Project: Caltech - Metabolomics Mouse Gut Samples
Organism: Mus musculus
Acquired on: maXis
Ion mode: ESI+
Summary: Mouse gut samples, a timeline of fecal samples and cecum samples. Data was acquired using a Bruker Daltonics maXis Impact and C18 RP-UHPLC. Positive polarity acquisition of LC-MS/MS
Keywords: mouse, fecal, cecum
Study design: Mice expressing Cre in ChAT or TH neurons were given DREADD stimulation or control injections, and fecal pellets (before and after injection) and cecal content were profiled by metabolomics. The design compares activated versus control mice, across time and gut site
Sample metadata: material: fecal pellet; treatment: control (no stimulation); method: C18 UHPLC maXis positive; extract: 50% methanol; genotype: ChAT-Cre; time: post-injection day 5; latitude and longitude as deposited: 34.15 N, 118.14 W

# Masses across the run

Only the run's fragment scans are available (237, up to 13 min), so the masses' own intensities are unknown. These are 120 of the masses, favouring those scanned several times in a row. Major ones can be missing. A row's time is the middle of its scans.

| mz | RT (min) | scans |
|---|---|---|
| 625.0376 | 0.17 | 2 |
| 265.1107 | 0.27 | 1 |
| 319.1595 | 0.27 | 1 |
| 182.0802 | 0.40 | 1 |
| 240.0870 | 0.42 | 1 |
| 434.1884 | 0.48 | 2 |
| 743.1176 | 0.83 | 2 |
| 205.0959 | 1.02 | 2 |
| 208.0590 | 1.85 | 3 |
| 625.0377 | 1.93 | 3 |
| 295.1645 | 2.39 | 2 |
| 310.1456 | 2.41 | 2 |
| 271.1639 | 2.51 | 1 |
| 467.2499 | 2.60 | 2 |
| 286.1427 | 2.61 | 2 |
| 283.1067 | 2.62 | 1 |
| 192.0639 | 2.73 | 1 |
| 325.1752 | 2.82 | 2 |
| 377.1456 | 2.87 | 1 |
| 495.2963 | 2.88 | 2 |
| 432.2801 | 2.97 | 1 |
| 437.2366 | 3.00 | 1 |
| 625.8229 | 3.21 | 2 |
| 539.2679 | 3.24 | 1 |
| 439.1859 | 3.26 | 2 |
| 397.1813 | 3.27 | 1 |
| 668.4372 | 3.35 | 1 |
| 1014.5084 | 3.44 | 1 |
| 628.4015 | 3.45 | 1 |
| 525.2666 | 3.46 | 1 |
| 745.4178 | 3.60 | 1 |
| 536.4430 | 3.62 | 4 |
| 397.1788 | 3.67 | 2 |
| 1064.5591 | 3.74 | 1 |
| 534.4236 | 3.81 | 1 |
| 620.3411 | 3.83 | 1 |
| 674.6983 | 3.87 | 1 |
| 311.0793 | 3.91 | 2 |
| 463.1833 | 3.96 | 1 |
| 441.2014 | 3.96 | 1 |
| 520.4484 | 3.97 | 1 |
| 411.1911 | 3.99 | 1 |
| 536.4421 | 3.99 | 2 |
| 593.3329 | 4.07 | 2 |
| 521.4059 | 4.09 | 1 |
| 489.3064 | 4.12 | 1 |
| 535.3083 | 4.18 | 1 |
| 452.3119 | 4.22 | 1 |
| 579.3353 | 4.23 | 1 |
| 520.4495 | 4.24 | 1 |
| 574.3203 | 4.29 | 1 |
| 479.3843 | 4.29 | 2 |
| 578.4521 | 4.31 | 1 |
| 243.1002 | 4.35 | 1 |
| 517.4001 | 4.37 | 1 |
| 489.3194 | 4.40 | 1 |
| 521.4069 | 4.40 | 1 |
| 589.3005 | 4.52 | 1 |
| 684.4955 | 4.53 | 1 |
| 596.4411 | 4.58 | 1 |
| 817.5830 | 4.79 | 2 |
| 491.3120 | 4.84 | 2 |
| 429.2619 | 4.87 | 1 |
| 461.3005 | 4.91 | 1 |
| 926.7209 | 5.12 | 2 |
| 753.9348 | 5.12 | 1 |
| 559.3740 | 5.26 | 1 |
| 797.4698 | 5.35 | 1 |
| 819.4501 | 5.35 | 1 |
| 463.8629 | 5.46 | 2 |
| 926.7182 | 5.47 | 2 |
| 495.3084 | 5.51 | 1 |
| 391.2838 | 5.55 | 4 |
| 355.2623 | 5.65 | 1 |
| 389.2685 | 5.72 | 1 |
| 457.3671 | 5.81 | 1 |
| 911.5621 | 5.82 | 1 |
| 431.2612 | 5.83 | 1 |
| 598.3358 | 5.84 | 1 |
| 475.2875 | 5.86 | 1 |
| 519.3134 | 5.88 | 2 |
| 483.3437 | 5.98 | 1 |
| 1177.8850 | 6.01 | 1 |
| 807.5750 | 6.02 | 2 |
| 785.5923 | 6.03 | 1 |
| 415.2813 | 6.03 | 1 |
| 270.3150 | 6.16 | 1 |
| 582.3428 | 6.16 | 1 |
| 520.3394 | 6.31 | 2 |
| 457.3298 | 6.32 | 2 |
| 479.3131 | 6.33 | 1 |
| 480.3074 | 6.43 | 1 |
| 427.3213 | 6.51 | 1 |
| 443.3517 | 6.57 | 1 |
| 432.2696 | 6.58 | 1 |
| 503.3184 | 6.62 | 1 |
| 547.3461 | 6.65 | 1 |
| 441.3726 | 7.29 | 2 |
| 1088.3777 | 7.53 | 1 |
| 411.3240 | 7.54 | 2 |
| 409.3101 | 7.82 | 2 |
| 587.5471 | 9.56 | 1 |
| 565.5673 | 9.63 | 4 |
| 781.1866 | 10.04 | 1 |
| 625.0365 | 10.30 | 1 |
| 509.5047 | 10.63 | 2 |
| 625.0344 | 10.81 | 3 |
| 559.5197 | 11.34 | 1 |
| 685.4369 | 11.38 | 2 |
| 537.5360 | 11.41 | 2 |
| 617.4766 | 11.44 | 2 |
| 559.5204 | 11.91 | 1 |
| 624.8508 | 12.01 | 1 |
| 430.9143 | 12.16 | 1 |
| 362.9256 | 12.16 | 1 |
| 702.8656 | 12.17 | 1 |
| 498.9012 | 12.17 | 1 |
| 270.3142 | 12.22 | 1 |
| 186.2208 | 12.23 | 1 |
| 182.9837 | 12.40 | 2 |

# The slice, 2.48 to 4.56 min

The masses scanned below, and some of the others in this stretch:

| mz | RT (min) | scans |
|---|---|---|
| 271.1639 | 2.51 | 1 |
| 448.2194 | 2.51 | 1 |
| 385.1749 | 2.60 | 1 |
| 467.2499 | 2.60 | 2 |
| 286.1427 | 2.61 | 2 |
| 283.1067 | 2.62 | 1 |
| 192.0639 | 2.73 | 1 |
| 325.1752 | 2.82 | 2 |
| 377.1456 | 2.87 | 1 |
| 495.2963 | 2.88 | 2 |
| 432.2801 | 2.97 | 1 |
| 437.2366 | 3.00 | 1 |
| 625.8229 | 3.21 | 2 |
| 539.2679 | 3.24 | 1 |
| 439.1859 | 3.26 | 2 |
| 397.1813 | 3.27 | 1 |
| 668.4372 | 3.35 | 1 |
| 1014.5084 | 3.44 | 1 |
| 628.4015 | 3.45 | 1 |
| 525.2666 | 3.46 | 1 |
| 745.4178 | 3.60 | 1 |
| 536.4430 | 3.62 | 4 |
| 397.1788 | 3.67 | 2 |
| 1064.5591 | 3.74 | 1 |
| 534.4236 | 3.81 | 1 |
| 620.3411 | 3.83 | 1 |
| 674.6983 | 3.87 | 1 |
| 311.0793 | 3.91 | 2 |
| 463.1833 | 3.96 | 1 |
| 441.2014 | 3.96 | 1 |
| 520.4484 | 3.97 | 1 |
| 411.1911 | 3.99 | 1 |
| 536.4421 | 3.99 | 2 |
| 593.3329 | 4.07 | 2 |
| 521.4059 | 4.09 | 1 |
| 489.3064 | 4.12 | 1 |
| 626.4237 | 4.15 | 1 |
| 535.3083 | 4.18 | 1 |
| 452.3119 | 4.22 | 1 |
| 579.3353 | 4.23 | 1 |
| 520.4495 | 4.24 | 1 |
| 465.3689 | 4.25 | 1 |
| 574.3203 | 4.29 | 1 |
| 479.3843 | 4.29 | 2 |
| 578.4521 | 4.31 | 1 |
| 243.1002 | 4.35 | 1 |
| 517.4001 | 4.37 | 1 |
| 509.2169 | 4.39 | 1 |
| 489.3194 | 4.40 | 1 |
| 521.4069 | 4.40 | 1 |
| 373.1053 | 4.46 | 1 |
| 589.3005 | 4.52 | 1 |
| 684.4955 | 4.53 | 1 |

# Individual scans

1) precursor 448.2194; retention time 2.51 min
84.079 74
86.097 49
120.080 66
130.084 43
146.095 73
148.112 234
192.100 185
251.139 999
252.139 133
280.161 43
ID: Low-mass fragments fit 146.095 C10H12N+, 120.080 C8H10N+, 84.079 C5H10N+.

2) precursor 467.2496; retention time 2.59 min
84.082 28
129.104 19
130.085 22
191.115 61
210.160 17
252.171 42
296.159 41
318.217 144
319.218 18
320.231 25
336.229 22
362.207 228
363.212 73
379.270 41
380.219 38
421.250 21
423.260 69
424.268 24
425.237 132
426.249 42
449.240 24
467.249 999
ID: Best ion formula, uncertain: C22H35N4O7+.
Candidates for C22H34N4O7 [M+H]+, with the chance of each: CC(=O)NC(CCCCN=c1ccn(CCCCC(NC(C)=O)C(=O)O)c(C)c1O)C(=O)O, p=0.23; other, p=0.77
Annotated peaks: 130.085 C6H12NO2+; 191.115 C11H15N2O+; 210.160 C11H20N3O+; 296.159 C14H22N3O4+; 318.217 C18H28N3O2+; 320.231 C18H30N3O2+; 362.207 C19H28N3O4+; 379.270 C20H35N4O3+ (C2O4 lost); 423.260 C21H35N4O5+ (CO2 lost); 425.237 C20H33N4O6+ (C2H2O lost); 449.240 C22H33N4O6+ (H2O lost); 467.249 C22H35N4O7+ (precursor)

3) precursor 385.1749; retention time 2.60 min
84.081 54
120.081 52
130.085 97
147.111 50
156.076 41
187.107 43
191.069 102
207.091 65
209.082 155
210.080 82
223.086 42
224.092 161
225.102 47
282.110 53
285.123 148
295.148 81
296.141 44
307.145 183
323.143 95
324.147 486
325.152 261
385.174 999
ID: Mass differences fit C2H4O2 to 325.152. Low-mass fragments fit 147.111 C6H15N2O2+, 84.081 C5H10N+.

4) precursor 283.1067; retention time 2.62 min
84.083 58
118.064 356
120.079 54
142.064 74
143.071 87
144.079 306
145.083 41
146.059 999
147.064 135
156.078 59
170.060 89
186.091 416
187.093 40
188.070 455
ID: Composition C16H15N2O3+; not identified further.
Candidates for C16H15N2O3 [M]+, with the chance of each: O=C(O)C(Cc1c[nH]c2ccccc12)[n+]1cccc(O)c1 (in silico), p=0.23; other, p=0.77
Annotated peaks: 118.064 C8H8N+; 120.079 C8H10N+; 142.064 C10H8N+; 144.079 C10H10N+; 146.059 C9H8NO+; 170.060 C11H8NO+; 186.091 C12H12NO+ (C4H3NO2 lost); 188.070 C11H10NO2+ (C5H5NO lost)

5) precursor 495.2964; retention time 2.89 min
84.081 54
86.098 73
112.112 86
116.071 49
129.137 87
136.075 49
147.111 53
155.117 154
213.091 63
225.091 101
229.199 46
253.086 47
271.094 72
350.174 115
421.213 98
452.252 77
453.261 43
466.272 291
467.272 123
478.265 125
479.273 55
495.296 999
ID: C28H39N4O4+; most likely C28H38N4O4 as [M+H]+. No structure assigned.
Candidates for C28H38N4O4 [M+H]+, with the chance of each: O=C1CC2NCCCNCCCCN(CCCN1)C(=O)CCc1ccc(O)c(c1)Oc1ccc2cc1 (in silico), p=0.14; O=C1CC2NCCCNCCCCN(CCCN1)C(=O)C(Cc1ccc(O)cc1)c1cc2ccc1O (in silico), p=0.03; other, p=0.83
Annotated peaks: 84.081 C5H10N+; 112.112 C7H14N+; 116.071 C5H10NO2+; 129.137 C7H17N2+; 136.075 C8H10NO+; 155.117 C8H15N2O+; 213.091 C14H13O2+; 225.091 C15H13O2+; 229.199 C11H25N4O+; 253.086 C16H13O3+; 271.094 C16H15O4+; 350.174 C22H24NO3+; 452.252 C26H34N3O4+ (C2H5N lost); 453.261 C26H35N3O4+•; 467.272 C27H37N3O4+•; 478.265 C28H36N3O4+ (NH3 lost); 479.273 C28H37N3O4+•; 495.296 C28H39N4O4+ (precursor)

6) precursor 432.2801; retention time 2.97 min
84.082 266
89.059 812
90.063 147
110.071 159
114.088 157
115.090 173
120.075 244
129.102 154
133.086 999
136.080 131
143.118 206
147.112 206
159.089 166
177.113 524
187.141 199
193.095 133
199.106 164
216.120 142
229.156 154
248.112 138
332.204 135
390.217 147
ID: Composition C18H42NO10+; not identified further. A better scan would help confirm this.

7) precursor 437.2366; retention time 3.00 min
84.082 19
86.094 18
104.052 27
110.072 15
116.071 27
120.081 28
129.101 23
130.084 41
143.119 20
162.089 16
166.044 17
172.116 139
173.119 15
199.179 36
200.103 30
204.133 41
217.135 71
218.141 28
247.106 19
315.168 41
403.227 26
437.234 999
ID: Low-mass fragments fit 120.081 C8H10N+, 116.071 C5H10NO2+.

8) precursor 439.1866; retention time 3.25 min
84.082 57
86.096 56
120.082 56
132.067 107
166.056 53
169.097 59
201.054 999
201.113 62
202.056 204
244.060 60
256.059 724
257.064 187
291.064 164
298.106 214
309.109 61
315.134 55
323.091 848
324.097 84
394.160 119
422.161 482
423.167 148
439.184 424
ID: C24H27N2O6+; most likely C24H26N2O6 as [M+H]+. No structure assigned.
Annotated peaks: 86.096 C5H12N+; 132.067 C8H8N2+•; 169.097 C8H13N2O2+; 201.054 C12H9O3+; 244.060 C13H10NO4+; 256.059 C14H10NO4+; 291.064 C18H11O4+; 298.106 C17H16NO4+; 309.109 C19H17O4+; 323.091 C19H15O5+; 394.160 C23H24NO5+ (CH3NO lost); 439.184 C24H27N2O6+ (precursor)

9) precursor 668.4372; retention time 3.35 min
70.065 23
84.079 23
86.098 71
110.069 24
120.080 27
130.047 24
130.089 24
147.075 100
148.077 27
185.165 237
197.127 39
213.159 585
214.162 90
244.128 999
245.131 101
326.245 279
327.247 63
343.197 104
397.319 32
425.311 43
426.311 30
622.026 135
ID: C32H58N7O8+; most likely C32H57N7O8 as [M+H]+. No structure assigned.
Annotated peaks: 147.075 C5H11N2O3+; 185.165 C10H21N2O+; 213.159 C11H21N2O2+; 326.245 C22H32NO+

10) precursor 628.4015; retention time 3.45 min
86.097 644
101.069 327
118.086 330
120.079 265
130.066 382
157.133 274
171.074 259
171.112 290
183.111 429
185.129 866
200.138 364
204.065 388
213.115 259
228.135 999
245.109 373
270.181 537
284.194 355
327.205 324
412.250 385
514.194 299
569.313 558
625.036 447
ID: C29H54N7O8+; most likely C29H53N7O8 as [M+H]+. No structure assigned. Likely class: Carboxylic acids and derivatives. A better scan would help confirm this.
Annotated peaks: 86.097 C5H12N+; 118.086 C5H12NO2+; 120.079 C8H10N+; 157.133 C8H17N2O+; 171.112 C8H15N2O2+; 185.129 C9H17N2O2+; 200.138 C9H18N3O2+; 204.065 C11H10NO3+; 213.115 C14H15NO+•; 245.109 C5H17N4O7+; 270.181 C13H24N3O3+; 327.205 C20H27N2O2+; 412.250 C14H34N7O7+

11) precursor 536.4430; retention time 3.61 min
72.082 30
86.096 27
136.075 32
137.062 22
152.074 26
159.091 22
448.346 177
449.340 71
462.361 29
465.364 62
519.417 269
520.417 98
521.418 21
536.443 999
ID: Mass differences fit NH3 to 519.417. Low-mass fragments fit 136.075 C8H10NO+, 86.096 C5H12N+.

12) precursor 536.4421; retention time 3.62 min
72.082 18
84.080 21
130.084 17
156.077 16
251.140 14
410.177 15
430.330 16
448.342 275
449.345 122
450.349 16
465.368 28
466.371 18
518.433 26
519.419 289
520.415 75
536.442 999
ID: C31H58N3O4+; most likely C31H57N3O4 as [M+H]+. No structure assigned. Likely class: Steroids and steroid derivatives.
Candidates for C31H57N3O4 [M+H]+, with the chance of each: CC(CCC(=O)NCCCNCCCCN)C1CCC2C3C(O)C(O)C4CC(O)CCC4(C)C3CCC12C (in silico), p=0.13; Spermidine-CA, CC(CCC(=O)NCCCNCCCCN)C1CCC2C3C(O)CC4CC(O)CCC4(C)C3CC(O)C12C (in silico), p=0.03; other, p=0.84
Annotated peaks: 84.080 C5H10N+; 448.342 C27H46NO4+ (C4H12N2 lost); 465.368 C27H49N2O4+ (C4H9N lost); 536.442 C31H58N3O4+ (precursor)

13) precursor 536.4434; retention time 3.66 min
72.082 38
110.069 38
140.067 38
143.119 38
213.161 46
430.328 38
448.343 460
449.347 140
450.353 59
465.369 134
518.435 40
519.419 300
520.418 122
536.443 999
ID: C31H58N3O4+; most likely C31H57N3O4 as [M+H]+. No structure assigned. Likely class: Steroids and steroid derivatives.
Candidates for C31H57N3O4 [M+H]+, with the chance of each: CC(CCC(=O)NCCCNCCCCN)C1CCC2C3C(O)C(O)C4CC(O)CCC4(C)C3CCC12C (in silico), p=0.13; Spermidine-CA, CC(CCC(=O)NCCCNCCCCN)C1CCC2C3C(O)CC4CC(O)CCC4(C)C3CC(O)C12C (in silico), p=0.03; other, p=0.84
Annotated peaks: 213.161 C16H21+; 448.343 C27H46NO4+ (C4H12N2 lost); 520.418 C31H56N2O4+•; 536.443 C31H58N3O4+ (precursor)

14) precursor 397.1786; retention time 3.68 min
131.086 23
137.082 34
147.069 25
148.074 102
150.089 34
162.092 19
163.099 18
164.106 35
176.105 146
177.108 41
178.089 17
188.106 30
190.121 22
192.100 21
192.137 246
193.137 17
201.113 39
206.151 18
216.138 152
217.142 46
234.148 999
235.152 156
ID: Best ion formula, uncertain: C19H29N2O5S+.
Annotated peaks: 148.074 C9H10NO+; 176.105 C11H14NO+; 192.137 C12H18NO+; 216.138 C14H18NO+; 234.148 C14H20NO2+

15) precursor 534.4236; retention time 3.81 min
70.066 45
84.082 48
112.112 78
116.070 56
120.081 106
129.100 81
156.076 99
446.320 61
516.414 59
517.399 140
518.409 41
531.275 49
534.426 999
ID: Best ion formula, uncertain: C31H56N3O4+.
Annotated peaks: 70.066 C4H8N+; 112.112 C7H14N+; 116.070 C5H10NO2+; 120.081 C8H10N+; 156.076 C6H10N3O2+; 516.414 C31H54N3O3+ (H2O lost); 517.399 C31H53N2O4+ (NH3 lost); 534.426 C31H56N3O4+ (precursor)

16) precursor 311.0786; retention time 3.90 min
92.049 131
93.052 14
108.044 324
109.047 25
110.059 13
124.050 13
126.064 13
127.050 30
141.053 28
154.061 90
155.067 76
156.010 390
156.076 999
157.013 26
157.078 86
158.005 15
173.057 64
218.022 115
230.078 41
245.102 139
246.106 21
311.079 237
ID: [M+H]+ of C12H14N4O4S, probably Sulfadimethoxine, COc1cc(NS(=O)(=O)c2ccc(N)cc2)nc(OC)n1. Likely class: Benzene and substituted derivatives.
Candidates for C12H14N4O4S [M+H]+, with the chance of each: Sulfadimethoxine, COc1cc(NS(=O)(=O)c2ccc(N)cc2)nc(OC)n1, p=0.79; sulphamoprine, COc1cc(OC)nc(NS(=O)(=O)c2ccc(N)cc2)n1, p=0.09; Sulfadoxine, COc1ncnc(NS(=O)(=O)c2ccc(N)cc2)c1OC, p=0.05; other, p=0.07
Annotated peaks: 92.049 C6H6N+ (piece *c1ccc(N)cc1); 108.044 C6H6NO+; 154.061 C6H8N3O2+ (piece *Nc1cc(OC)nc(OC)n1); 156.010 C6H6NO2S+ (piece *S(=O)(=O)c1ccc(N)cc1); 156.076 C6H10N3O2+ (piece *Nc1cc(OC)nc(OC)n1); 218.022 C6H8N3O4S+ (piece *S(=O)(=O)Nc1cc(OC)nc(OC)n1); 245.102 C12H13N4O2+ (H2O2S lost); 311.079 C12H15N4O4S+ (precursor)

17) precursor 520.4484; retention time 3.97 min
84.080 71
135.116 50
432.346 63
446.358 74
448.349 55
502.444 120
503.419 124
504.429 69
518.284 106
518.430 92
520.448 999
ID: Best ion formula, uncertain: C31H58N3O3+.
Annotated peaks: 84.080 C5H10N+; 135.116 C10H15+; 432.346 C27H46NO3+ (C4H12N2 lost); 446.358 C28H48NO3+ (C3H10N2 lost); 448.349 C26H46N3O3+ (C5H12 lost); 503.419 C31H55N2O3+ (NH3 lost); 504.429 C31H56N2O3+•; 520.448 C31H58N3O3+ (precursor)

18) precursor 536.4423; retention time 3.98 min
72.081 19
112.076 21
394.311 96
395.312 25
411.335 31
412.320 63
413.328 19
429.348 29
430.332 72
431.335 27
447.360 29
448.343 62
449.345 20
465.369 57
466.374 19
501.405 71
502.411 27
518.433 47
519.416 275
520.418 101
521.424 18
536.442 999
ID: C31H58N3O4+; most likely C31H57N3O4 as [M+H]+. No structure assigned. Likely class: Steroids and steroid derivatives.
Candidates for C31H57N3O4 [M+H]+, with the chance of each: CC(CCC(=O)NCCCNCCCCN)C1CCC2C3C(O)C(O)C4CC(O)CCC4(C)C3CCC12C (in silico), p=0.11; Spermidine-CA, CC(CCC(=O)NCCCNCCCCN)C1CCC2C3C(O)CC4CC(O)CCC4(C)C3CC(O)C12C (in silico), p=0.03; other, p=0.86
Annotated peaks: 72.081 C4H10N+; 112.076 C6H10NO+; 501.405 C31H53N2O3+ (H2O + NH3 lost); 519.416 C31H55N2O4+ (NH3 lost); 536.442 C31H58N3O4+ (precursor)

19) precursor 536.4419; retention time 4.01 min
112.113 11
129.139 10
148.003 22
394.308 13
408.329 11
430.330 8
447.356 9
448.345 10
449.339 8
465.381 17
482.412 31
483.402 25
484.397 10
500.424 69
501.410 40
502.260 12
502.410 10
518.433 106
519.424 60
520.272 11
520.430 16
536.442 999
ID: Composition C31H58N3O4+; not identified further. A better scan would help confirm this.

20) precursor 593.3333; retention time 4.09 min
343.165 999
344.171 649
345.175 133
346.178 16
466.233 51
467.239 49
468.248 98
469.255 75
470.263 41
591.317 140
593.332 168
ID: C33H45N4O6+; most likely C33H44N4O6 as [M+H]+. No structure assigned. Likely class: Tetrapyrroles and derivatives.
Candidates for C33H44N4O6 [M+H]+, with the chance of each: CCC1=C(C)C(=O)NC1CC1=NC(=Cc2[nH]c(CC3NC(=O)C(CC)C3C)c(C)c2CCC(=O)O)C(CCC(=O)O)=C1C (in silico), p=0.12; CCC=C(C)C(Cc1[nH]c(C=C2N=C(CC3NC(=O)C(C)=C3CC)C(C)=C2CCC(=O)O)c(CCC(=O)O)c1C)NC=O, p=0.04; other, p=0.84
Annotated peaks: 343.165 C19H23N2O4+; 344.171 C19H24N2O4+•; 467.239 C28H35O6+; 469.255 C28H37O6+; 470.263 C26H36N3O5+; 593.332 C33H45N4O6+ (precursor)

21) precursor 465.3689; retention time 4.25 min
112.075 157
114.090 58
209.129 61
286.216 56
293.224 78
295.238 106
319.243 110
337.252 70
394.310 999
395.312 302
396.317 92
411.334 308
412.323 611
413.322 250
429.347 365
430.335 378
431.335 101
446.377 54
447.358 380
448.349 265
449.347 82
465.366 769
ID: [M+H]+ of C27H48N2O4: 1,3-diaminopropane-CA, CC(CCC(=O)NCCCN)C1CCC2C3C(O)CC4CC(O)CCC4(C)C3CC(O)C12C, or an isomer much like it. Likely class: Steroids and steroid derivatives.
Candidates for C27H48N2O4 [M+H]+, with the chance of each: 1,3-diaminopropane-CA, CC(CCC(=O)NCCCN)C1CCC2C3C(O)CC4CC(O)CCC4(C)C3CC(O)C12C, p=0.36; CC(CCC(=O)NCCCN)C1CCC2C3C(O)C(O)C4CC(O)CCC4(C)C3CCC12C (in silico), p=0.03; other, p=0.61
Annotated peaks: 112.075 C6H10NO+; 114.090 C6H12NO+; 295.238 C17H31N2O2+; 337.252 C24H33O+; 394.310 C27H40NO+; 411.334 C27H43N2O+ (3 H2O lost); 429.347 C27H45N2O2+ (2 H2O lost); 431.335 C27H45NO3+•; 447.358 C27H47N2O3+ (H2O lost); 465.366 C27H49N2O4+ (precursor)

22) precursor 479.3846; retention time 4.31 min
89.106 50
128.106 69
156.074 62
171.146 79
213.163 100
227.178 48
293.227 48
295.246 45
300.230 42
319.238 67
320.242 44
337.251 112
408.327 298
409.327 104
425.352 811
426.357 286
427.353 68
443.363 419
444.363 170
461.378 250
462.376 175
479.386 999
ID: Mass differences fit 2 H2O to 443.363, 3 H2O to 425.352. Low-mass fragments fit 89.106 C4H13N2+.

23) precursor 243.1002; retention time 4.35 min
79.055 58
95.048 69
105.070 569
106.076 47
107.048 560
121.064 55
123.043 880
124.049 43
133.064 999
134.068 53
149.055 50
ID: Neutral formula C15H14O3 ([M+H]+); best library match Equol, SMILES Oc1ccc(C2COc3cc(O)ccc3C2)cc1. Class: Phenylpropanoids and polyketides > Isoflavonoids.
Annotated peaks: 95.048 C6H7O+ (piece *c1ccc(O)cc1); 105.070 C8H9+; 107.048 C7H7O+ hydroxybenzyl; 121.064 C8H9O+; 123.043 C7H7O2+; 133.064 C9H9O+

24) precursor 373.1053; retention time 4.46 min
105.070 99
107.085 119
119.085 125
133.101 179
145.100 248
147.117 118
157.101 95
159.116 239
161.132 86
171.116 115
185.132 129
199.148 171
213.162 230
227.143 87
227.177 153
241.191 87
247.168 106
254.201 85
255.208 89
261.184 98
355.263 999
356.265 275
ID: Low-mass fragments fit 171.116 C13H15+, 161.132 C12H17+, 159.116 C12H15+, 157.101 C12H13+, 147.117 C11H15+, 145.100 C11H13+, 133.101 C10H13+, 119.085 C9H11+, 107.085 C8H11+, 105.070 C8H9+.

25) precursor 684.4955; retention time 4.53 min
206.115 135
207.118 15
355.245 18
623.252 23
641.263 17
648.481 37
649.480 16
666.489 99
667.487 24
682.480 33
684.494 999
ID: C40H66N3O6+; most likely C40H65N3O6 as [M+H]+. No structure assigned.

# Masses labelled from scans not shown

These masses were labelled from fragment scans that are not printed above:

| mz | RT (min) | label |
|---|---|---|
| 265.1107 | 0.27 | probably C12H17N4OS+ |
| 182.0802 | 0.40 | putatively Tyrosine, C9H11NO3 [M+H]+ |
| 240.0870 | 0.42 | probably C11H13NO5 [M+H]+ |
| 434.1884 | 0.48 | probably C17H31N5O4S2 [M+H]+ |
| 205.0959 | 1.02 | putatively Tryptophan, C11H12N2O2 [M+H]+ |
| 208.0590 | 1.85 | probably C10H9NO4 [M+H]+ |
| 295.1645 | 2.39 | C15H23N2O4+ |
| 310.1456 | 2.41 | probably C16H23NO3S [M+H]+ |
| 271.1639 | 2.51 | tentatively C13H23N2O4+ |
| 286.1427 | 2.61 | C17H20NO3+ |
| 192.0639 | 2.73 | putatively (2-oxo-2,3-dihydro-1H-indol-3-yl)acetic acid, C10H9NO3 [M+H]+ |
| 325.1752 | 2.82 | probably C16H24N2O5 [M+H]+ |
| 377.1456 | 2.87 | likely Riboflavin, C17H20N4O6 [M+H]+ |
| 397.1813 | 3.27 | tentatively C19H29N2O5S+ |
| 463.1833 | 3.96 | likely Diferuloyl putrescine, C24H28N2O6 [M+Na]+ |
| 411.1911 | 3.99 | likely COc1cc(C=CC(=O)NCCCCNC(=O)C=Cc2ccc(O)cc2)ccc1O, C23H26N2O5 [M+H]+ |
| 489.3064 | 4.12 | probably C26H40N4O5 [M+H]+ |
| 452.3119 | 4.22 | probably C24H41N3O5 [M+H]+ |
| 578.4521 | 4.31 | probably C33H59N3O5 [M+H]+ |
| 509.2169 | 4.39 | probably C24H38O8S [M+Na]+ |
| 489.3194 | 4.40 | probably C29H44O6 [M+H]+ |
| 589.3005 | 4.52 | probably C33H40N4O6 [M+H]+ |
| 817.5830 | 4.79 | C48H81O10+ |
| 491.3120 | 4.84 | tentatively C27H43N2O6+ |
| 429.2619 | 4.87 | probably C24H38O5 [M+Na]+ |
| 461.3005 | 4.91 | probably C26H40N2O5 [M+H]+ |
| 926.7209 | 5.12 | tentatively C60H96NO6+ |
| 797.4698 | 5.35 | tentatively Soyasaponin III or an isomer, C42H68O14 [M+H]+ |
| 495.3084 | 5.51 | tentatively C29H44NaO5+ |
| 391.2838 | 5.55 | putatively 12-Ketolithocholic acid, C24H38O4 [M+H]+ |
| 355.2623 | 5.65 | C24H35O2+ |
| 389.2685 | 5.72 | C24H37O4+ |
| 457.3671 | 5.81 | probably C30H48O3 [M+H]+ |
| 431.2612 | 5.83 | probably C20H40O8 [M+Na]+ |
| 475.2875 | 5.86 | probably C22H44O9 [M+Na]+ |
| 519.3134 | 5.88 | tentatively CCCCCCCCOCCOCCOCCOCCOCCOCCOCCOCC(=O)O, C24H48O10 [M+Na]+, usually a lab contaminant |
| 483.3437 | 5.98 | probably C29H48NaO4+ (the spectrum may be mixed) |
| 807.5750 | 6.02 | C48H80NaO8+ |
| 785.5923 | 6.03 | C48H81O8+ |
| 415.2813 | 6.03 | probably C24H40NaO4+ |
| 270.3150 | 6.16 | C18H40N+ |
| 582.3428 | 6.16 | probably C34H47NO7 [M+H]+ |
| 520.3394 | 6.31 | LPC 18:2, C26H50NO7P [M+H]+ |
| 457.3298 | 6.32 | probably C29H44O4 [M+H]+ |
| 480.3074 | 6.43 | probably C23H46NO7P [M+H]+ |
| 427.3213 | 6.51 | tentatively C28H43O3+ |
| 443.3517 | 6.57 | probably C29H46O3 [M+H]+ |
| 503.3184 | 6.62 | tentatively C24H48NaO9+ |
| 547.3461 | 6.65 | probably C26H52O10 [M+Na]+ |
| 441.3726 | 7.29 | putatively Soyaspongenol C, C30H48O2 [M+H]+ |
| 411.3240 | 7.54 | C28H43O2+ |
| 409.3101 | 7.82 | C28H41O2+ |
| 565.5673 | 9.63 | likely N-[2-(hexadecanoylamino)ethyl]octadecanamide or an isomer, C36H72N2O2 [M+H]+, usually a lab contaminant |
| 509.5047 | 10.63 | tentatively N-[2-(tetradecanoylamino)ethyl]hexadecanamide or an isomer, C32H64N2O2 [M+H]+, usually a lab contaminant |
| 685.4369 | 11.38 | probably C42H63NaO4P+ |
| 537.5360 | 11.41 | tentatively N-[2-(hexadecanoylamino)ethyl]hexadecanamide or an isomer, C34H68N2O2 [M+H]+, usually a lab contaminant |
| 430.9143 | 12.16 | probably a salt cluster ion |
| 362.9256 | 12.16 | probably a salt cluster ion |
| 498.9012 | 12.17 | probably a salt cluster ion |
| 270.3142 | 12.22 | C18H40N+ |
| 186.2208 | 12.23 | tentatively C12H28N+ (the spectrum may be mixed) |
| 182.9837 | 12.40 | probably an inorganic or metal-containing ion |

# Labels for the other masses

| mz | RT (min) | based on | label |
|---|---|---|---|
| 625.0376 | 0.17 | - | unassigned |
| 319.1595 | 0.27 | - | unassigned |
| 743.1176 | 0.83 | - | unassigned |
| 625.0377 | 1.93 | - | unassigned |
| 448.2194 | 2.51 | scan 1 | unassigned |
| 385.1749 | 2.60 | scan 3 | unassigned |
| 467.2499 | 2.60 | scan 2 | tentatively C22H35N4O7+ |
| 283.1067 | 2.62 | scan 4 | C16H15N2O3+ |
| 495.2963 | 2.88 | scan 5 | probably C28H38N4O4 [M+H]+ |
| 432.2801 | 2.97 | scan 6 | probably C18H42NO10+ |
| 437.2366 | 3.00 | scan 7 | unassigned |
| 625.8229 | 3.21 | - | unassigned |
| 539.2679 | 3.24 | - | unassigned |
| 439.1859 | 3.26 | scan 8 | probably C24H26N2O6 [M+H]+ |
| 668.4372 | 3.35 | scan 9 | probably C32H57N7O8 [M+H]+ |
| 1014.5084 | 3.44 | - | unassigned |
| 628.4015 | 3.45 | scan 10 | probably C29H53N7O8 [M+H]+ |
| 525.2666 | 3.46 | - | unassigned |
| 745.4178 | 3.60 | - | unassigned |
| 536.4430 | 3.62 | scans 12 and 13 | probably C31H57N3O4 [M+H]+ |
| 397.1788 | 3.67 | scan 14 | tentatively C19H29N2O5S+ |
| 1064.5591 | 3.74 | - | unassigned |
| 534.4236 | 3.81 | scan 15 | tentatively C31H56N3O4+ |
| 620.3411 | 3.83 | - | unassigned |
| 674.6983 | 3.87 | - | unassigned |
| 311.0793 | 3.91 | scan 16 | likely Sulfadimethoxine, C12H14N4O4S [M+H]+, often an added standard |
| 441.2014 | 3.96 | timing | probably [M+H]+ of the molecule that gives 463.1833 (likely Diferuloyl putrescine) |
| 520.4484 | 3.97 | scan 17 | tentatively C31H58N3O3+ |
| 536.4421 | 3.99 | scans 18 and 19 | probably C31H57N3O4 [M+H]+ |
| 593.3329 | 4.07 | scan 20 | probably C33H44N4O6 [M+H]+ |
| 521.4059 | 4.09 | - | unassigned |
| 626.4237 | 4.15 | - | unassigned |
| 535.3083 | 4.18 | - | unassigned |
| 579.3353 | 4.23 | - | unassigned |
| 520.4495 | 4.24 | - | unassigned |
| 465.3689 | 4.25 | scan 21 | 1,3-diaminopropane-CA or an isomer, C27H48N2O4 [M+H]+ |
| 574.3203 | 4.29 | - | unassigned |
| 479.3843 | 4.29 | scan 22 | unassigned |
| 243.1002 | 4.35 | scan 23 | putatively Equol, C15H14O3 [M+H]+ |
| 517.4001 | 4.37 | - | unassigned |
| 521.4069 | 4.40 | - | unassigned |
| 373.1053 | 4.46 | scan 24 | unassigned |
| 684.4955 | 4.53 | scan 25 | probably C40H65N3O6 [M+H]+ |
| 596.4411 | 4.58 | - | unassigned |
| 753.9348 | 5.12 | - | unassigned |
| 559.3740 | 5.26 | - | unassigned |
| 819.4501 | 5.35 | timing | probably [M+Na]+ of the molecule that gives 797.4698 (tentatively Soyasaponin III or an isomer) |
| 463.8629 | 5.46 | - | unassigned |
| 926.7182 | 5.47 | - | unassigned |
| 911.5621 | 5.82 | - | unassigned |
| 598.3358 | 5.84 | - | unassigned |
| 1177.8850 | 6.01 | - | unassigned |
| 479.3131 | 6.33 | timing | probably [M+Na]+ of the molecule that gives 457.3298 (C29H44O4) |
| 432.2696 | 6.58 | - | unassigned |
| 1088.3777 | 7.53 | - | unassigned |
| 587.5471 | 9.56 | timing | probably [M+Na]+ of the molecule that gives 565.5673 (likely N-[2-(hexadecanoylamino)ethyl]octadecanamide or an isomer), usually a lab contaminant |
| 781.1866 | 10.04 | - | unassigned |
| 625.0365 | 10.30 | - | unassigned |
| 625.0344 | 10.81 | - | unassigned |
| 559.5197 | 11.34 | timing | probably [M+Na]+ of the molecule that gives 537.5360 (tentatively N-[2-(hexadecanoylamino)ethyl]hexadecanamide or an isomer), usually a lab contaminant |
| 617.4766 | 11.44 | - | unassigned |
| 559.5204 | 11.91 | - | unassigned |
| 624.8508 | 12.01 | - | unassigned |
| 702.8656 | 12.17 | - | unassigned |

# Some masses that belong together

- At 3.96 min, 2 masses probably come from one molecule, likely Diferuloyl putrescine (C24H28N2O6): 463.1833 [M+Na]+ and 441.2014 [M+H]+.
- At 5.35 min, 2 masses probably come from one molecule, tentatively Soyasaponin III or an isomer (C42H68O14): 797.4698 [M+H]+ and 819.4501 [M+Na]+.
- At 6.32 min, 2 masses probably come from one molecule, C29H44O4: 457.3298 [M+H]+ and 479.3131 [M+Na]+.
- At 9.63 min, 2 masses probably come from one molecule, likely N-[2-(hexadecanoylamino)ethyl]octadecanamide or an isomer (C36H72N2O2), usually a lab contaminant: 565.5673 [M+H]+ and 587.5471 [M+Na]+.
- At 11.41 min, 2 masses probably come from one molecule, tentatively N-[2-(hexadecanoylamino)ethyl]hexadecanamide or an isomer (C34H68N2O2), usually a lab contaminant: 537.5360 [M+H]+ and 559.5197 [M+Na]+.